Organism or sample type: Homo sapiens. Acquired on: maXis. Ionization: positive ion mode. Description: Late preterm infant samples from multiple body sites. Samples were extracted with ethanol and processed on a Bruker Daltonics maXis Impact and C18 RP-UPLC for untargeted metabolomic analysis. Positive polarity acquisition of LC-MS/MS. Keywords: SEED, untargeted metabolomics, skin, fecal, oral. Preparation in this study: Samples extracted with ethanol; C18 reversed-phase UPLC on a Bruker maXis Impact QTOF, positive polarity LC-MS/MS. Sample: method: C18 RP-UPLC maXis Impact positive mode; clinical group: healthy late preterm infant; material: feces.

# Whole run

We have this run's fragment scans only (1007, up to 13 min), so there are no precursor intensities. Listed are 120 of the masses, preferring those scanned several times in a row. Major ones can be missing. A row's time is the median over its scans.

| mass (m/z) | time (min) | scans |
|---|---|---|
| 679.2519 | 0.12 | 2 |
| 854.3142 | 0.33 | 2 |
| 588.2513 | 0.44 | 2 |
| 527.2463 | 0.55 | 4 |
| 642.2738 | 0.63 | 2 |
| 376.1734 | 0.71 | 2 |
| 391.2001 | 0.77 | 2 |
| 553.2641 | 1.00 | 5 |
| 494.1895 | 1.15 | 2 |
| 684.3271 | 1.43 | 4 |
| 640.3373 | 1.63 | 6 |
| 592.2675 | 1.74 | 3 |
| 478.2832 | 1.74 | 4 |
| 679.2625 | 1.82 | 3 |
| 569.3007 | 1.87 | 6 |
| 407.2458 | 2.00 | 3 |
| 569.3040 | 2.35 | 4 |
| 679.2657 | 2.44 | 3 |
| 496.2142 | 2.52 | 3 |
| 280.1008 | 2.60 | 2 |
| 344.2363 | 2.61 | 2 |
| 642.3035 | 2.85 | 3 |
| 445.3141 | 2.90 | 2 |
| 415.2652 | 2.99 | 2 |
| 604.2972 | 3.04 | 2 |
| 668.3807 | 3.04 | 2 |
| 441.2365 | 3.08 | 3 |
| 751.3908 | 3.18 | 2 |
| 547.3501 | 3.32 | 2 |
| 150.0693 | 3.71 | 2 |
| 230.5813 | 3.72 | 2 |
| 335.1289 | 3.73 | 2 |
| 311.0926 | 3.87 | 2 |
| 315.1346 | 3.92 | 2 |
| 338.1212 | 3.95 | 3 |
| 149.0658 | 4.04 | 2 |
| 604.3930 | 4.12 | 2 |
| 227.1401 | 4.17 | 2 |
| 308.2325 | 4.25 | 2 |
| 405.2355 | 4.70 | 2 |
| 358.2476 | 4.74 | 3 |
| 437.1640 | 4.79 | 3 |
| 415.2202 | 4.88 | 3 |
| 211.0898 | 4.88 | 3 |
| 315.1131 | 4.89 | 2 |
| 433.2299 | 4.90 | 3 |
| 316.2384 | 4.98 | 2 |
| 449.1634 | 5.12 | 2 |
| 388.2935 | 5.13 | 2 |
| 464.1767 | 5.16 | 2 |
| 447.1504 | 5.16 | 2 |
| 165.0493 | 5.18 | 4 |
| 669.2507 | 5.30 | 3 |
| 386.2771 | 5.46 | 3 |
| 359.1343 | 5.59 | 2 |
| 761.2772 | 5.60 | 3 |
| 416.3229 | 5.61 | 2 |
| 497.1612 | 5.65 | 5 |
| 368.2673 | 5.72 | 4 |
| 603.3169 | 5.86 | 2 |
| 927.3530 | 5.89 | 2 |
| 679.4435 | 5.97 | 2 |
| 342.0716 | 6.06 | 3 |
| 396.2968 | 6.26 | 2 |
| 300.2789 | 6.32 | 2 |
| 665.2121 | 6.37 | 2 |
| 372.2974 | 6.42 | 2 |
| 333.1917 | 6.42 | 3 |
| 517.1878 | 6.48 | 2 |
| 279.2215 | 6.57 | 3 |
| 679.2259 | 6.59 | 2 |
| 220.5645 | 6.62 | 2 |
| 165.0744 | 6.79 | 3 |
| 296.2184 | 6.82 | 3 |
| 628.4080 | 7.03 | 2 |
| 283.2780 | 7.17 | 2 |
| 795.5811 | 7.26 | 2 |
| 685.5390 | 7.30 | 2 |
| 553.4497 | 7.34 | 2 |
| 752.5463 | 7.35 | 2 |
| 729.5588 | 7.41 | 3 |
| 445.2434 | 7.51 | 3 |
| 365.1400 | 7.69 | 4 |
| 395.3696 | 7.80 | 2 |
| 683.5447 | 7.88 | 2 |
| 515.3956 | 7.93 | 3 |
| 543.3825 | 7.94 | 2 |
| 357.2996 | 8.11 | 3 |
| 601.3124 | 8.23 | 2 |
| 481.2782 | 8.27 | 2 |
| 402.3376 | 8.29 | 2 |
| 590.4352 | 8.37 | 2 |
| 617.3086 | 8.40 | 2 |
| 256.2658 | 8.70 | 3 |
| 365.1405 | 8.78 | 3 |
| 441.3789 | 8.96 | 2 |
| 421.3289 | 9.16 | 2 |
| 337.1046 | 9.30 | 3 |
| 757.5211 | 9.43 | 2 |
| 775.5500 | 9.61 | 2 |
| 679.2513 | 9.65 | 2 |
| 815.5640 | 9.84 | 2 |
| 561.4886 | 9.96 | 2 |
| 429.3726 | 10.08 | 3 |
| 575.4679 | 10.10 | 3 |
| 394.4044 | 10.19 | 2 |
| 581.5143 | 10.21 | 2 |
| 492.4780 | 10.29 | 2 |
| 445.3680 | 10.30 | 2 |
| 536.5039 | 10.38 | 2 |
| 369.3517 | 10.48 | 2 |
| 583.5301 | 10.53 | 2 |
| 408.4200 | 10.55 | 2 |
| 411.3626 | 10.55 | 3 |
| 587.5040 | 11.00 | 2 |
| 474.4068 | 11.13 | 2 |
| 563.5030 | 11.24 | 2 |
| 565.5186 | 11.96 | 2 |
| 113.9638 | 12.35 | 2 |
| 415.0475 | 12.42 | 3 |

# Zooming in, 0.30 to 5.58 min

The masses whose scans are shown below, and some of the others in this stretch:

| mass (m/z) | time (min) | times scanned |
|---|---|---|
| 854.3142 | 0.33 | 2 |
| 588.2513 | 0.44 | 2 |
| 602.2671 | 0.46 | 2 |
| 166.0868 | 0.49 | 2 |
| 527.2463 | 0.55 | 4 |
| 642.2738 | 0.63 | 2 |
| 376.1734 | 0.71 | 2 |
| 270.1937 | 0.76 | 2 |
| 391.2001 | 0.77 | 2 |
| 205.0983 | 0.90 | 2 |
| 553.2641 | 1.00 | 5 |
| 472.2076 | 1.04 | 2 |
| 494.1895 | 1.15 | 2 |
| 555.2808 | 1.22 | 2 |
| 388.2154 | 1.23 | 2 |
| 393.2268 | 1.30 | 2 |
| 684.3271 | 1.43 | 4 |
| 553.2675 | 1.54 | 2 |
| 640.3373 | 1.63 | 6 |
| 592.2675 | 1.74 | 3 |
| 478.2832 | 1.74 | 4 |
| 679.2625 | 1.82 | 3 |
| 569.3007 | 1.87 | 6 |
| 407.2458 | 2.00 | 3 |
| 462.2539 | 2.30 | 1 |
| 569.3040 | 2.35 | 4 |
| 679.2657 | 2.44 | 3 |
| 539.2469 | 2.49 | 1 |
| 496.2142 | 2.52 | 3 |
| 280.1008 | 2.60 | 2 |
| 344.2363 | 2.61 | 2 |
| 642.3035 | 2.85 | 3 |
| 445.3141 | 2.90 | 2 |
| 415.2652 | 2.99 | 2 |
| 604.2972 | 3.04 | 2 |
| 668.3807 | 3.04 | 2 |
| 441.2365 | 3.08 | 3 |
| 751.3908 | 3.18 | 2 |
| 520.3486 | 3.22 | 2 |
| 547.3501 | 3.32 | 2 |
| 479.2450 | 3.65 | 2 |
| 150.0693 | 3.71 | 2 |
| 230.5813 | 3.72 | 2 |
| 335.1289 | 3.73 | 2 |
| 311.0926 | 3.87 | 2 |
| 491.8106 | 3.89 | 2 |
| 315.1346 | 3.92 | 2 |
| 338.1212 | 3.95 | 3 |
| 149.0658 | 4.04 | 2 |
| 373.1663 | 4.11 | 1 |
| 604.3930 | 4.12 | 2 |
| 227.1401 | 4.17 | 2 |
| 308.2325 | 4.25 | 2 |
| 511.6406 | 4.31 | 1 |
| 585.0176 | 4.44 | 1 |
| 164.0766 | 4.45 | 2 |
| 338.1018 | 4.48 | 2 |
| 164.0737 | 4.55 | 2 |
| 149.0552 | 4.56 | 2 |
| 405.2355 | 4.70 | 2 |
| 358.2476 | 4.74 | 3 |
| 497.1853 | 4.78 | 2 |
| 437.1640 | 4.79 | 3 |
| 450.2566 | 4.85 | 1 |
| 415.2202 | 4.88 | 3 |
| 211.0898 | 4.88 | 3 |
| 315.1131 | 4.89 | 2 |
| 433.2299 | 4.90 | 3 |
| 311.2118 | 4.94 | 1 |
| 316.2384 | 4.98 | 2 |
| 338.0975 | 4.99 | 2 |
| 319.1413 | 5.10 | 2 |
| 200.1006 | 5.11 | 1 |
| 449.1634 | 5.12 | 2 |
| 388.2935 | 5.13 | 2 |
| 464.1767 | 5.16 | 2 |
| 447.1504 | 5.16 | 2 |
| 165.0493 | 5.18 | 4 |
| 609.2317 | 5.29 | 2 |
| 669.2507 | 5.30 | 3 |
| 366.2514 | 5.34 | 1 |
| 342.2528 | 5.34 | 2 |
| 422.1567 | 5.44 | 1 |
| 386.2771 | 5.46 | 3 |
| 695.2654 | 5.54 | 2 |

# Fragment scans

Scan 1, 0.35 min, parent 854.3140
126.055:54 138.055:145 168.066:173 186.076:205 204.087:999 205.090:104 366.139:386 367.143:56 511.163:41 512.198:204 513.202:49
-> C32H56NO25+; most likely C32H55NO25 as [M+H]+. No structure assigned.
Peak assignments:
- 126.055 C6H8NO2+
- 138.055 C7H8NO2+
- 168.066 C8H10NO3+
- 186.076 C8H12NO4+
- 204.087 C8H14NO5+
- 366.139 C14H24NO10+
- 511.163 C20H31O15+
- 512.198 C20H34NO14+
Candidates for C32H55NO25 [M+H]+, with the chance of each:
- CC(=O)NC1C(OC2C(CO)OC(OC3C(CO)OC(O)C(O)C3O)C(O)C2O)OC(CO)C(OC2OC(CO)C(O)C(O)C2O)C1OC1OC(C)C(O)C(O)C1O (6%)
- Glycan LNFP III, CC(=O)NC1C(OC2C(O)C(CO)OC(OC3C(CO)OC(O)C(O)C3O)C2O)OC(CO)C(OC2OC(CO)C(O)C(O)C2O)C1OC1OC(C)C(O)C(O)C1O (5%)
- Glycan LNFP I, CC(=O)NC1C(OC2C(O)C(CO)OC(OC3C(CO)OC(O)C(O)C3O)C2O)OC(CO)C(O)C1OC1OC(CO)C(O)C(O)C1OC1OC(C)C(O)C(O)C1O (5%)
- Lacto-N-fucopentaose-2, CC(=O)NC1C(OC2C(O)C(CO)OC(OC(C(O)CO)C(O)C(O)C=O)C2O)OC(CO)C(OC2OC(C)C(O)C(O)C2O)C1OC1OC(CO)C(O)C(O)C1O (4%)
- CC(=O)NC1C(OC2C(O)C(CO)OC(OC3C(CO)OC(O)C(O)C3O)C2O)OC(CO)C(OC2OC(C)C(O)C(O)C2O)C1OC1OC(CO)C(O)C(O)C1O (4%)
- none of these (76%)

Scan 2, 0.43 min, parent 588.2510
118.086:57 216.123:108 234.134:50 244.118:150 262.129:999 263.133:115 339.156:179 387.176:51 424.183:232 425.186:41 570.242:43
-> C23H42NO16+; most likely C23H41NO16 as [M+H]+. No structure assigned.
Peak assignments:
- 118.086 C5H12NO2+
- 216.123 C10H18NO4+
- 234.134 C10H20NO5+
- 244.118 C11H18NO5+
- 262.129 C11H20NO6+
- 424.183 C17H30NO11+
- 570.242 C23H40NO15+ (H2O lost)

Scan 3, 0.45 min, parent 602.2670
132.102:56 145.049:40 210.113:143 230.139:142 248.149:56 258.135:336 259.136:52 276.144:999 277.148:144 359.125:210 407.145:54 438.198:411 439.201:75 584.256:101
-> C24H44NO16+; most likely C24H43NO16 as [M+H]+. No structure assigned.
Peak assignments:
- 132.102 C6H14NO2+
- 145.049 C6H9O4+
- 210.113 C11H16NO3+
- 230.139 C11H20NO4+
- 248.149 C11H22NO5+
- 258.135 C12H20NO5+
- 276.144 C12H22NO6+
- 438.198 C18H32NO11+
- 584.256 C24H42NO15+ (H2O lost)

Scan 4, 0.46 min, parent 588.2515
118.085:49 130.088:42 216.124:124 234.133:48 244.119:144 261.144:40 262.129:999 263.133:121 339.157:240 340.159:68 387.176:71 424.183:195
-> C23H42NO16+; most likely C23H41NO16 as [M+H]+. No structure assigned.
Peak assignments:
- 130.088 C6H12NO2+
- 216.124 C10H18NO4+
- 234.133 C10H20NO5+
- 244.119 C11H18NO5+
- 262.129 C11H20NO6+
- 424.183 C17H30NO11+

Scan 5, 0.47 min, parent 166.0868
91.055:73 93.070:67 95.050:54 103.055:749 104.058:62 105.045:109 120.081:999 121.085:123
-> Phenylalanine, C9H11NO2, [M+H]+, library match (level 2). SMILES NC(Cc1ccccc1)C(=O)O No standard was run, so an isomer is possible.
Peak assignments:
- 91.055 C7H7+ benzyl/tropylium
- 93.070 C7H9+ (C2H3NO2 lost)
- 95.050 C6H7O+ (C3H5NO lost)
- 103.055 C8H7+ (CH5NO2 lost)
- 120.081 C8H10N+ phenylalanine immonium

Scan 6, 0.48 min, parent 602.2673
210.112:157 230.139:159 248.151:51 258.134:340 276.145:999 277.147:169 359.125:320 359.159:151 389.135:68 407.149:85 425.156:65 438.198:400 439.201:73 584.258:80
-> C24H44NO16+; most likely C24H43NO16 as [M+H]+. No structure assigned.
Peak assignments:
- 210.112 C11H16NO3+
- 230.139 C11H20NO4+
- 248.151 C11H22NO5+
- 258.134 C12H20NO5+
- 276.145 C12H22NO6+
- 359.159 C16H25NO8+•
- 438.198 C18H32NO11+
- 584.258 C24H42NO15+ (H2O lost)

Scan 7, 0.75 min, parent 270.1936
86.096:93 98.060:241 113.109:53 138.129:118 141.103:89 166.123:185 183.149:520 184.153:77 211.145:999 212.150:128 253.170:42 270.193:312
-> C12H24N5O2+; most likely C12H23N5O2 as [M+H]+. No structure assigned.
Peak assignments:
- 86.096 C5H12N+
- 98.060 C5H8NO+
- 113.109 C6H13N2+
- 138.129 C9H16N+
- 141.103 C7H13N2O+
- 166.123 C10H16NO+
- 183.149 C10H19N2O+ (C2H5N3O lost)
- 211.145 C11H19N2O2+ (CH5N3 lost)
- 270.193 C12H24N5O2+ precursor
Candidates for C12H23N5O2 [M+H]+, with the chance of each:
- cyclo(L-Leu-Arg), CC(C)CC1NC(=O)C(CCCNC(=N)N)NC1=O (44%)
- CCC(C)C1NC(=O)C(CCCNC(=N)N)NC1=O (in silico) (7%)
- none of these (49%)

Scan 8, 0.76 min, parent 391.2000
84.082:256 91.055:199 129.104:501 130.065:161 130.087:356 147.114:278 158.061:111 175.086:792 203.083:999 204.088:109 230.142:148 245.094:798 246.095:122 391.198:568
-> C19H27N4O5+; most likely C19H26N4O5 as [M+H]+. No structure assigned. Likely class: Carboxylic acids and derivatives.
Peak assignments:
- 91.055 C7H7+
- 129.104 C6H13N2O+
- 130.065 C9H8N+
- 130.087 C6H12NO2+
- 147.114 C6H15N2O2+
- 158.061 C10H8NO+
- 175.086 C10H11N2O+
- 203.083 C11H11N2O2+
- 230.142 C14H18N2O+•
- 245.094 C13H13N2O3+
- 391.198 C19H27N4O5+ precursor
Candidates for C19H26N4O5 [M+H]+, with the chance of each:
- NCCCCC(NC(=O)CC1NC(=O)C(Cc2ccccc2)NC1=O)C(=O)O (in silico) (19%)
- none of these (81%)

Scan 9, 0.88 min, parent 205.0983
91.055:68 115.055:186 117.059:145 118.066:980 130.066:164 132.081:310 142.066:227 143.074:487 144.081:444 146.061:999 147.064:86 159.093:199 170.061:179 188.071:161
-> Level 2: Tryptophan | C11H12N2O2 | [M+H]+ | NC(Cc1c[nH]c2ccccc12)C(=O)O A positional isomer or stereoisomer could give the same spectrum.
Peak assignments:
- 91.055 C7H7+
- 115.055 C9H7+ (C2H6N2O2 lost)
- 118.066 C8H8N+ (C3H5NO2 lost)
- 130.066 C9H8N+ indolylmethyl (quinolinium)
- 132.081 C9H10N+ (C2H3NO2 lost)
- 142.066 C10H8N+ (CH5NO2 lost)
- 143.074 C10H9N+•
- 144.081 C10H10N+ (CH3NO2 lost)
- 146.061 C9H8NO+ (C2H5NO lost)
- 159.093 C10H11N2+ tryptophan immonium
- 170.061 C11H8NO+ (H2O + NH3 lost)
- 188.071 C11H10NO2+ (NH3 lost)

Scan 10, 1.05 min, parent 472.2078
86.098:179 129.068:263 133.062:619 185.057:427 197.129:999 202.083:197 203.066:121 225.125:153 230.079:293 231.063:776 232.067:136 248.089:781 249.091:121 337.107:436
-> C19H30N5O9+; most likely C19H29N5O9 as [M+H]+. No structure assigned.
Peak assignments:
- 133.062 C7H7N3+•
- 185.057 C7H9N2O4+
- 197.129 C10H17N2O2+
- 202.083 C7H12N3O4+
- 203.066 C7H11N2O5+
- 225.125 C14H15N3+•
- 231.063 C8H11N2O6+
- 248.089 C8H14N3O6+
- 337.107 C18H15N3O4+•

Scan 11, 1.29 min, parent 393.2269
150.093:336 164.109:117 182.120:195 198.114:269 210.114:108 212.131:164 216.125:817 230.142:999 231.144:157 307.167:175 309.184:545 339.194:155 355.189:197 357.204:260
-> C17H33N2O8+; most likely C17H32N2O8 as [M+H]+. No structure assigned.
Peak assignments:
- 198.114 C10H16NO3+
- 210.114 C11H16NO3+
- 212.131 C14H16N2+•
- 216.125 C10H18NO4+
- 230.142 C14H18N2O+•
- 307.167 C16H23N2O4+
- 339.194 C17H27N2O5+ (3 H2O lost)
- 357.204 C17H29N2O6+ (2 H2O lost)

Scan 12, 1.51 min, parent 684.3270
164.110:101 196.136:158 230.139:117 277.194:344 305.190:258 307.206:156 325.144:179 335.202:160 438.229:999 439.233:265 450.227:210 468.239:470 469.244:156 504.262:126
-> Mass differences fit C6H12O6 to 504.262. Tentative formulas, best first: C39H46N3O8+, score 0.11. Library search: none.

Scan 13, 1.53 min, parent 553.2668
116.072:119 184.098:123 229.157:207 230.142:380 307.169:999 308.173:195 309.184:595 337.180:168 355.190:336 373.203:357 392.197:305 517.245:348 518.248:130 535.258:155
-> Best formula C27H33FN8O4 as [M+H]+; not identified further.
Peak assignments:
- 116.072 C5H10NO2+
- 517.245 C27H30FN8O2+ (2 H2O lost)
- 535.258 C27H32FN8O3+ (H2O lost)

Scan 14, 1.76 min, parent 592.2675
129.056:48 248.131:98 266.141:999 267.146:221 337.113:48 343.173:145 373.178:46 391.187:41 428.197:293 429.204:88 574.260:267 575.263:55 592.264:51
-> Best formula C30H34FN7O5 as [M+H]+; not identified further.
Peak assignments:
- 129.056 C4H6FN4+
- 574.260 C30H33FN7O4+ (H2O lost)
- 592.264 C30H35FN7O5+ precursor

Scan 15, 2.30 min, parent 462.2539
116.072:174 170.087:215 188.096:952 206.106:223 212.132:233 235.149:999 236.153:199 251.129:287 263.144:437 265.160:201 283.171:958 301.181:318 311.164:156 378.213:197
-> Tentative composition C18H40NO12+. Another ion of the same compound would help confirm this.

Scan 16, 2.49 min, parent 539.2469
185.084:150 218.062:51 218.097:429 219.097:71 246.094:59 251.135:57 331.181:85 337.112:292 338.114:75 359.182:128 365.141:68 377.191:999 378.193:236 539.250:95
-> Mass differences fit C6H10O5 to 377.191, C6H12O6 to 359.182. No formula scored well. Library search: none.

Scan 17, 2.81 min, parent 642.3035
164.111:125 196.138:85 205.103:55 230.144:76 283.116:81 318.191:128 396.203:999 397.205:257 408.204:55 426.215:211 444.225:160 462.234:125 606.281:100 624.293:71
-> Best formula C32H38F3N7O4 as [M+H]+; not identified further.
Peak assignments:
- 196.138 C6H16F2N5+
- 230.144 C6H18F2N5O2+
- 606.281 C32H35F3N7O2+ (2 H2O lost)
- 624.293 C32H37F3N7O3+ (H2O lost)

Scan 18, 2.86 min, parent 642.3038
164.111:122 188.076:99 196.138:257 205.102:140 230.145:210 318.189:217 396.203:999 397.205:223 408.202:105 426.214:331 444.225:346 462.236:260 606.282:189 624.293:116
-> Level 4: C32H38F3N7O4 | [M+H]+.
Peak assignments:
- 606.282 C32H35F3N7O2+ (2 H2O lost)
- 624.293 C32H37F3N7O3+ (H2O lost)

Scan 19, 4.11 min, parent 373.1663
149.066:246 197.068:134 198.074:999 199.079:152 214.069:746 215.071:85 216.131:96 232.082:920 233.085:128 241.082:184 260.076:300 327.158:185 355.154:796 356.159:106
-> Tentative composition C19H22FN4O3+.

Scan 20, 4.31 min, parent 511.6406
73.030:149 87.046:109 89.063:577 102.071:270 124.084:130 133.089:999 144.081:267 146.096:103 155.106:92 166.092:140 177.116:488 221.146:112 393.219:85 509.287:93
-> Small ions: 146.096 C10H12N+, 144.081 C10H10N+. No formula scored well. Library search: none.

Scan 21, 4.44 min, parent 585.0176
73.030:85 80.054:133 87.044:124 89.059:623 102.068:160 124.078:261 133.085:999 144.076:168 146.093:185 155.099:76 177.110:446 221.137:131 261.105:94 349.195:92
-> Small ions: 144.076 C5H10N3O2+, 89.059 C4H9O2+, 87.044 C4H7O2+. Often a marker: 89.059 (polyethylene glycol unit); isomers are possible. No formula scored well. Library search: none.

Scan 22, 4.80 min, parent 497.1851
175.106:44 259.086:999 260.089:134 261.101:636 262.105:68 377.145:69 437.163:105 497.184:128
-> Mass differences fit C2H4O2 to 437.163. Tentative formulas, best first: C19H30N4NaO10+, score 0.09. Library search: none.

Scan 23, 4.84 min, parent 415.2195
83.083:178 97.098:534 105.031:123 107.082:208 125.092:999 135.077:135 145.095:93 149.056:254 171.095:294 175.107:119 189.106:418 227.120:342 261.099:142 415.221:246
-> No formula scored well. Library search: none.

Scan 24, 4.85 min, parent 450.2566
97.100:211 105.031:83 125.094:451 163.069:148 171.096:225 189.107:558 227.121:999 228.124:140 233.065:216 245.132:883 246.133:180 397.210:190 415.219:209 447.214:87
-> Mass differences fit H2O + NH3 to 415.219. No formula scored well. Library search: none.

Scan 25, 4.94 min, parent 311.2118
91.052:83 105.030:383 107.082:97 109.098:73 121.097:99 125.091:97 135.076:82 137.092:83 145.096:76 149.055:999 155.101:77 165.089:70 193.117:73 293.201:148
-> Mass differences fit H2O to 293.201. No formula scored well. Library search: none.

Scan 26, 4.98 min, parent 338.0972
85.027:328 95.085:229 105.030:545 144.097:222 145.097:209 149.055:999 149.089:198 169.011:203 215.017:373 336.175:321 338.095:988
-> Level 4: C15H16FN3O3S | [M+H]+.
Peak assignments:
- 95.085 C7H11+
- 105.030 C2H5N2O3+
- 145.097 C6H13N2O2+
- 149.055 C5H10FN2S+
- 338.095 C15H17FN3O3S+ precursor

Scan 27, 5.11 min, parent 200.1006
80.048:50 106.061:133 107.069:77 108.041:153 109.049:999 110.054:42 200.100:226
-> C8H14N3O3+; most likely C8H13N3O3 as [M+H]+. No structure assigned.
Peak assignments:
- 80.048 C5H6N+

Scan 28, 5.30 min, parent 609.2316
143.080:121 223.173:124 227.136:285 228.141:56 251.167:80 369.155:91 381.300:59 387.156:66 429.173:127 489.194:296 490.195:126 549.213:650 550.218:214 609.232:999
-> Tentative composition C31H38NaO11+. A better scan would help confirm this.
Peak assignments:
- 369.155 C18H25O8+
- 387.156 C23H24NaO4+
- 489.194 C29H29O7+
- 609.232 C31H38NaO11+ precursor

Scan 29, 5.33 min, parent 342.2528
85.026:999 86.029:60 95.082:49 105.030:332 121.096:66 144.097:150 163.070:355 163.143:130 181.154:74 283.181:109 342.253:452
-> Mass differences fit C3H9N to 283.181. Small ions: 163.143 C7H19N2O2+. No formula scored well. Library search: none.

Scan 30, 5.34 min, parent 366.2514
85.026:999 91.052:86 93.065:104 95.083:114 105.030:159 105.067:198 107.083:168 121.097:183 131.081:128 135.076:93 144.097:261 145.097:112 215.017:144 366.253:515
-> Small ions: 131.081 C5H11N2O2+. No formula scored well. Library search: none.

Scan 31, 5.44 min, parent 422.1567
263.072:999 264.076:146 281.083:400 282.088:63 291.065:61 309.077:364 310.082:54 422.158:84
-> Tentative formulas, best first: C19H24N3O8+, score 0.74. The first would be C19H23N3O8 as [M+H]+. Assuming C19H24N3O8+: assigned ions: 309.077 C18H13O5+, 291.065 C18H11O4+, 281.083 C17H13O4+, 263.072 C17H11O3+. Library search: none.

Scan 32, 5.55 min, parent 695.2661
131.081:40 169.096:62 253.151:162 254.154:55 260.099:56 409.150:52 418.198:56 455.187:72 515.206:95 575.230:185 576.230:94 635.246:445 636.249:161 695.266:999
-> Mass differences fit C2H4O2 to 635.246, C6H12O6 to 515.206. Small ions: 131.081 C5H11N2O2+. No formula scored well. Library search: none.

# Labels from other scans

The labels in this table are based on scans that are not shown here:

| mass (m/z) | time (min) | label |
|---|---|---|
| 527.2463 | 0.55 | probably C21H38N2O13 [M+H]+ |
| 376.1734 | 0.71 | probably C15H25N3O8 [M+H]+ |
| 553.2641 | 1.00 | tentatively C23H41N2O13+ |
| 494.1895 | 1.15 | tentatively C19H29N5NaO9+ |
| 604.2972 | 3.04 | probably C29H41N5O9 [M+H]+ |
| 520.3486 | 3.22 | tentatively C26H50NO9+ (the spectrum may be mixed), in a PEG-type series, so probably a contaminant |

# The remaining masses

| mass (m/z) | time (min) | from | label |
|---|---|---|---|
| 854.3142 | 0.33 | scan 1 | probably C32H55NO25 [M+H]+ |
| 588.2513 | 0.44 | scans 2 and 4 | probably C23H41NO16 [M+H]+ |
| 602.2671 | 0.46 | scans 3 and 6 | probably C24H43NO16 [M+H]+ |
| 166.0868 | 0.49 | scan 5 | putatively Phenylalanine, C9H11NO2 [M+H]+ |
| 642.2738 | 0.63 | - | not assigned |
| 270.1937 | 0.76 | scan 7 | probably C12H23N5O2 [M+H]+ |
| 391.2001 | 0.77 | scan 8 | probably C19H26N4O5 [M+H]+ |
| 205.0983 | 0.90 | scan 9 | putatively Tryptophan, C11H12N2O2 [M+H]+ |
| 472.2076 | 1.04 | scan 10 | probably C19H29N5O9 [M+H]+ |
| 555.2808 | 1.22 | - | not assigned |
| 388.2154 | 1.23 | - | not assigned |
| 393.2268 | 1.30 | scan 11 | probably C17H32N2O8 [M+H]+ |
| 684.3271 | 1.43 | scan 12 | not assigned |
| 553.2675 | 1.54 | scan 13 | probably C27H33FN8O4 [M+H]+ |
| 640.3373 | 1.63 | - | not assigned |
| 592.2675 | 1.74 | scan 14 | probably C30H34FN7O5 [M+H]+ |
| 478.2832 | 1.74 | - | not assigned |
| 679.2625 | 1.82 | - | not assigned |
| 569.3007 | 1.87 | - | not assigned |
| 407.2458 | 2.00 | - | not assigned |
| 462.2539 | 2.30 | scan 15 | tentatively C18H40NO12+ |
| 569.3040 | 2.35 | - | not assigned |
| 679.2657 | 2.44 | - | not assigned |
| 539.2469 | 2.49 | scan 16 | not assigned |
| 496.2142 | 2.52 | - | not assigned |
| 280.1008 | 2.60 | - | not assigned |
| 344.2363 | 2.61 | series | probably a PEG-type polymer or detergent, in a series 44.026 Da apart in neutral mass |
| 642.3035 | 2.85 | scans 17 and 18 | probably C32H38F3N7O4 [M+H]+ |
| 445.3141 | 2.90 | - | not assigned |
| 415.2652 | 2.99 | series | probably a PEG-type polymer or detergent, in a series 44.026 Da apart in neutral mass |
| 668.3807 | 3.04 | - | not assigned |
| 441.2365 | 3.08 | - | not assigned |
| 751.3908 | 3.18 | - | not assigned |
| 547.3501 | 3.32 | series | probably a PEG-type polymer or detergent, in a series 44.026 Da apart in neutral mass |
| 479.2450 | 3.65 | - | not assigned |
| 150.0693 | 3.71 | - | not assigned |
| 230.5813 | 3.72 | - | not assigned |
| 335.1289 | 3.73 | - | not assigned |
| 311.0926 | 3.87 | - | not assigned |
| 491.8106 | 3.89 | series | probably a PEG-type polymer or detergent, in a series 44.026 Da apart in neutral mass |
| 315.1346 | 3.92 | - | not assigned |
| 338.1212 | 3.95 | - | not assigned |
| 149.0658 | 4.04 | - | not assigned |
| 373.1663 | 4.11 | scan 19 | tentatively C19H22FN4O3+ |
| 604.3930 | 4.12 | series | probably a PEG-type polymer or detergent, in a series 44.026 Da apart in neutral mass |
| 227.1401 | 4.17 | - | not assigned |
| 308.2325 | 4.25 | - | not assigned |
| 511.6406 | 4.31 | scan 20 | not assigned |
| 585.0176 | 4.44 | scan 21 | not assigned |
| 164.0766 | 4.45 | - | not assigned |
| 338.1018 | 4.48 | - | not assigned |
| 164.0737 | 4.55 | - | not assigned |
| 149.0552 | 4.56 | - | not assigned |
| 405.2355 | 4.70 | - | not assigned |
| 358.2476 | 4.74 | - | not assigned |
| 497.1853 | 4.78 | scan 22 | not assigned |
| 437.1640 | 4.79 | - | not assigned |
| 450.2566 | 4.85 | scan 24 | not assigned |
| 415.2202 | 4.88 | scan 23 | not assigned |
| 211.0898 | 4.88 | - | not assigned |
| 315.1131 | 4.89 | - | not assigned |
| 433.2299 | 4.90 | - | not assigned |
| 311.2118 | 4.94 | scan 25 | not assigned |
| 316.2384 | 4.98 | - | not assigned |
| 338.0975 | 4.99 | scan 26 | probably C15H16FN3O3S [M+H]+ |
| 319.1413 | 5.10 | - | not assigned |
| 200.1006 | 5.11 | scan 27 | probably C8H13N3O3 [M+H]+ |
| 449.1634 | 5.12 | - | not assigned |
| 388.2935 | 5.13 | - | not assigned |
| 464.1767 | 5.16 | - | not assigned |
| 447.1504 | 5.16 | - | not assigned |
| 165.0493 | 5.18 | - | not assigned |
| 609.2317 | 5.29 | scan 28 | tentatively C31H38NaO11+ |
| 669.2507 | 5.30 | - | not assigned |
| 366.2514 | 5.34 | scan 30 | not assigned |
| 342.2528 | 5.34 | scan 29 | not assigned |
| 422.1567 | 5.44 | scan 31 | not assigned |
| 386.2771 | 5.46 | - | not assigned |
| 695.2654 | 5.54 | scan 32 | not assigned |